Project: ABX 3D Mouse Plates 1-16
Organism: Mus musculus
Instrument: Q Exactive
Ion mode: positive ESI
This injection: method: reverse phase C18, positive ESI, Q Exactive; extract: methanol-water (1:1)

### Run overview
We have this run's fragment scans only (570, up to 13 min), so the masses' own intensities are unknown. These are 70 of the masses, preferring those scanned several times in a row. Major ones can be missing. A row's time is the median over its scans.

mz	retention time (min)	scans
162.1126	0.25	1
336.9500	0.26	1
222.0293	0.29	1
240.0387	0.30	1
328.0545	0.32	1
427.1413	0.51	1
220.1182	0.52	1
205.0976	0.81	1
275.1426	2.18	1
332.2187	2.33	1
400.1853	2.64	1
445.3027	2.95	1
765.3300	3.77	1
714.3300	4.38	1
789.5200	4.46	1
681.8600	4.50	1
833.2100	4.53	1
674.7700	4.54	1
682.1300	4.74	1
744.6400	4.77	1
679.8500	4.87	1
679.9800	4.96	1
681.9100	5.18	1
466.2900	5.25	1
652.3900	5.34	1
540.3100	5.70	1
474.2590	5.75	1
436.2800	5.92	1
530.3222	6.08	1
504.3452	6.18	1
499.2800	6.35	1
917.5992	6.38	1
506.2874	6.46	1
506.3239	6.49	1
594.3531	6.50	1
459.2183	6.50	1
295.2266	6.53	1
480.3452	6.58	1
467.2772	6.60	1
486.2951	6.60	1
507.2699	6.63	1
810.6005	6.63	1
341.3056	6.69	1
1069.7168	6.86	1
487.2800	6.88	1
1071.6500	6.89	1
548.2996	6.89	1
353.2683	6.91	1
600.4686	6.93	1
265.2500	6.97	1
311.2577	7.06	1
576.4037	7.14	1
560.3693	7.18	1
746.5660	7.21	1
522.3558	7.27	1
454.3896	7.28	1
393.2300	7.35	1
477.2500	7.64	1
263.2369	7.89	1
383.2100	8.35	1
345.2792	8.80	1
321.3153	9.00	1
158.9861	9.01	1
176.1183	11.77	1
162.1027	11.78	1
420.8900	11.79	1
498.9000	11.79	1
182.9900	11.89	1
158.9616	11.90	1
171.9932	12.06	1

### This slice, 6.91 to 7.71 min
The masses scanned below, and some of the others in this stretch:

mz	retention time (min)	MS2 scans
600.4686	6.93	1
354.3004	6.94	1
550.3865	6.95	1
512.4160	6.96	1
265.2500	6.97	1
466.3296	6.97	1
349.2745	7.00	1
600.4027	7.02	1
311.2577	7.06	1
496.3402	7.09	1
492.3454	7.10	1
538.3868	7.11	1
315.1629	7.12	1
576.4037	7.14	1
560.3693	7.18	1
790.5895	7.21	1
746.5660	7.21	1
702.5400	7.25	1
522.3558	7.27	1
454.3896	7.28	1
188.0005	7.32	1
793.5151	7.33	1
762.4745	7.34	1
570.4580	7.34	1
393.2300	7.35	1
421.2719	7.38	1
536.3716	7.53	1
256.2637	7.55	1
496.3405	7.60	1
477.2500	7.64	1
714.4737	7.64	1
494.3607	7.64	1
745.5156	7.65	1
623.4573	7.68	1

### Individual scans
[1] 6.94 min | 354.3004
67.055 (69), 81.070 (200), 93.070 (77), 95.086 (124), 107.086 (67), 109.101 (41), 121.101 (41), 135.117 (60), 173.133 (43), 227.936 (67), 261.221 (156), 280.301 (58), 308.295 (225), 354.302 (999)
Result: Composition C21H40NO3+; not identified further. Confidence 1.00.
Assigned peaks: 354.302 C21H40NO3+ (precursor); 308.295 C20H38NO+ (loss of CH2O2); 280.301 C19H38N+ (loss of C2H2O3); 261.221 C18H29O+; 173.133 C13H17+; 135.117 C10H15+; 121.101 C9H13+; 109.101 C8H13+; 107.086 C8H11+; 95.086 C7H11+; 93.070 C7H9+; 81.070 C6H9+; 67.055 C5H7+

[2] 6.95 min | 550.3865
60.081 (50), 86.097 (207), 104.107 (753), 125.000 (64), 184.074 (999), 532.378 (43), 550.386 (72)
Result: lysophosphatidylcholine; LPC 20:1; C28H56NO7P; [M+H]+.
Assigned peaks: 550.386 C28H57NO7P+ (precursor); 532.378 C28H55NO6P+ (loss of H2O); 184.074 C5H15NO4P+; 125.000 C2H6O4P+; 104.107 C5H14NO+; 86.097 C5H12N+; 60.081 C3H10N+

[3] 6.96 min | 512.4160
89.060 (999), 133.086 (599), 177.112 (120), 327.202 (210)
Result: Likely formula C26H54O8 ([M+NH4]+, ion C26H58NO8+). Confidence 0.96. Likely class: Organooxygen compounds.
Assigned peaks: 327.202 C14H31O8+ (loss of C12H27N); 177.112 C8H17O4+; 133.086 C6H13O3+; 89.060 C4H9O2+

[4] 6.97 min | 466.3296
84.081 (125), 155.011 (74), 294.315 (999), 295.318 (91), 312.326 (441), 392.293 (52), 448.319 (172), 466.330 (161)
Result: Likely formula C23H48NO6P ([M+H]+, ion C23H49NO6P+). Confidence 0.97. Likely class: Glycerophospholipids.
Assigned peaks: 466.330 C23H49NO6P+ (precursor); 448.319 C23H47NO5P+ (loss of H2O); 392.293 C20H43NO4P+ (loss of C3H6O2); 312.326 C20H42NO+ (loss of C3H7O5P); 294.315 C20H40N+ (loss of C3H9O6P); 155.011 C3H8O5P+; 84.081 C5H10N+

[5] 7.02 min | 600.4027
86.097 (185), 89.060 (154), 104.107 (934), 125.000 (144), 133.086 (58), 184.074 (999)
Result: Lipid: LPC 24:4 (C32H58NO7P, [M+H]+).
Assigned peaks: 184.074 C5H15NO4P+; 125.000 C2H6O4P+; 104.107 C5H14NO+; 86.097 C5H12N+

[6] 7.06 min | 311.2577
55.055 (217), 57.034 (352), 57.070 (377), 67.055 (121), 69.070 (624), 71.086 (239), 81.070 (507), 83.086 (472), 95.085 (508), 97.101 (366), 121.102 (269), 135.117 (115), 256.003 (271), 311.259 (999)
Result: The ion is best explained as C19H35O3+.
Assigned peaks: 311.259 C19H35O3+ (precursor); 135.117 C10H15+ (loss of C9H20O3); 121.102 C9H13+ (loss of C10H22O3); 97.101 C7H13+; 95.085 C7H11+; 83.086 C6H11+; 81.070 C6H9+; 71.086 C5H11+; 69.070 C5H9+; 67.055 C5H7+; 57.070 C4H9+; 57.034 C3H5O+; 55.055 C4H7+

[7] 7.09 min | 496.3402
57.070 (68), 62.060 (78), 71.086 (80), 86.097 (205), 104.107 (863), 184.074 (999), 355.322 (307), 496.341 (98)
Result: Composition C24H51NO7P+; not identified further. Confidence 1.00. Likely class: Glycerophospholipids.
Assigned peaks: 496.341 C24H51NO7P+ (precursor); 355.322 C22H43O3+ (loss of C2H8NO4P); 184.074 C5H15NO4P+; 104.107 C5H14NO+; 86.097 C5H12N+; 71.086 C5H11+; 62.060 C2H8NO+; 57.070 C4H9+

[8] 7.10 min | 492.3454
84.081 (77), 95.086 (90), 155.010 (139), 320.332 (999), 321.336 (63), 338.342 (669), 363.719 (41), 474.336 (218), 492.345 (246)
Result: [M+H]+ of LPE O-20:2, C25H50NO6P. Confidence 0.92.
Assigned peaks: 492.345 C25H51NO6P+ (precursor); 474.336 C25H49NO5P+ (loss of H2O); 338.342 C22H44NO+ (loss of C3H7O5P); 320.332 C22H42N+ (loss of C3H9O6P); 155.010 C3H8O5P+; 95.086 C7H11+; 84.081 C5H10N+

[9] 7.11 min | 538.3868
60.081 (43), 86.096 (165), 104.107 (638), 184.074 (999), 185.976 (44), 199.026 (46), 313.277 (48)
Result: Lipid: LPC 19:0 (C27H56NO7P, [M+H]+).
Assigned peaks: 184.074 C5H15NO4P+; 104.107 C5H14NO+; 86.096 C5H12N+; 60.081 C3H10N+

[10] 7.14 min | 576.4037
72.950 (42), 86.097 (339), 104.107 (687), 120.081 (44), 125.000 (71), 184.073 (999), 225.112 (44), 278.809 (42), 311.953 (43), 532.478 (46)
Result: LPC 22:2, C30H58NO7P, [M+H]+; lysophosphatidylcholine by its class-specific fragments.
Assigned peaks: 225.112 C12H17O4+; 184.073 C5H15NO4P+; 125.000 C2H6O4P+; 120.081 C8H10N+; 104.107 C5H14NO+; 86.097 C5H12N+

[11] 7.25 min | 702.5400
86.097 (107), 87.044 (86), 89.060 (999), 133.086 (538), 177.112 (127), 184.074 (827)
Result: The ion is best explained as C39H77NO7P+.
Assigned peaks: 184.074 C5H15NO4P+; 87.044 C4H7O2+; 86.097 C5H12N+

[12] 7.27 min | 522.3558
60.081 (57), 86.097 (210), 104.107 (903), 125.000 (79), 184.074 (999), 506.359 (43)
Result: lysophosphatidylcholine; LPC 18:1; C26H52NO7P; [M+H]+.
Assigned peaks: 184.074 C5H15NO4P+; 125.000 C2H6O4P+; 104.107 C5H14NO+; 86.097 C5H12N+; 60.081 C3H10N+

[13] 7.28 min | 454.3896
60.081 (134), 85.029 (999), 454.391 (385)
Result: Composition C27H52NO4+; not identified further. Confidence 1.00. Likely class: Fatty Acyls.
Assigned peaks: 454.391 C27H52NO4+ (precursor); 85.029 C4H5O2+; 60.081 C3H10N+

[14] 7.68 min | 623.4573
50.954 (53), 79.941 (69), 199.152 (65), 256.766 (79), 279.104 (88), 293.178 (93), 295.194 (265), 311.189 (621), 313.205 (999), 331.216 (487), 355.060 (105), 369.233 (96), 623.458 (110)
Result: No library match. Ranked ion formulas (unconfirmed): C42H59N2O2+, score 0.48.

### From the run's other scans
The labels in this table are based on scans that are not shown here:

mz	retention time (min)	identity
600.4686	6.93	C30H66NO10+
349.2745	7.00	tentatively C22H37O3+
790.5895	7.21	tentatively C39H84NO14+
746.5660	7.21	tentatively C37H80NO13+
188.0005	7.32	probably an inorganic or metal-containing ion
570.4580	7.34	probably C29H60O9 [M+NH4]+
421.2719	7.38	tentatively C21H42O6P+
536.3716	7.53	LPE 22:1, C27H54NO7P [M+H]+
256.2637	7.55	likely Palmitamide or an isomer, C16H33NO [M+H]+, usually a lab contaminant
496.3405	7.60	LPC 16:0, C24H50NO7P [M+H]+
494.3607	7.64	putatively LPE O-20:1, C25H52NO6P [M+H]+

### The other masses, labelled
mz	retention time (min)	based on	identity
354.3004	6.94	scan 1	C21H40NO3+
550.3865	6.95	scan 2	LPC 20:1, C28H56NO7P [M+H]+
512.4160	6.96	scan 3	probably C26H54O8 [M+NH4]+
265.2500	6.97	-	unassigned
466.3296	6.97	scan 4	probably C23H48NO6P [M+H]+
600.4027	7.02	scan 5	LPC 24:4, C32H58NO7P [M+H]+
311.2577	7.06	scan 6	C19H35O3+
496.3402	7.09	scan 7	C24H51NO7P+
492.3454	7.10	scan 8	LPE O-20:2, C25H50NO6P [M+H]+
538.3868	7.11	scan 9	LPC 19:0, C27H56NO7P [M+H]+
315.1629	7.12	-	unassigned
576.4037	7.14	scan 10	LPC 22:2, C30H58NO7P [M+H]+
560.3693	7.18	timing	probably [M+Na]+ of the molecule that gives 538.3868 (LPC 19:0)
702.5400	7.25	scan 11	C39H77NO7P+
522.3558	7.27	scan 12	LPC 18:1, C26H52NO7P [M+H]+
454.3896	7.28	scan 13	C27H52NO4+
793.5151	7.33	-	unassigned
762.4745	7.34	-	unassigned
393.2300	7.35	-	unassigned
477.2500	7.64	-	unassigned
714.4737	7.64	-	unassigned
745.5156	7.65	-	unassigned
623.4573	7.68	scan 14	unassigned

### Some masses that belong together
- At 7.11 min, 2 masses probably come from one molecule, LPC 19:0 (C27H56NO7P): 538.3868 [M+H]+ and 560.3693 [M+Na]+.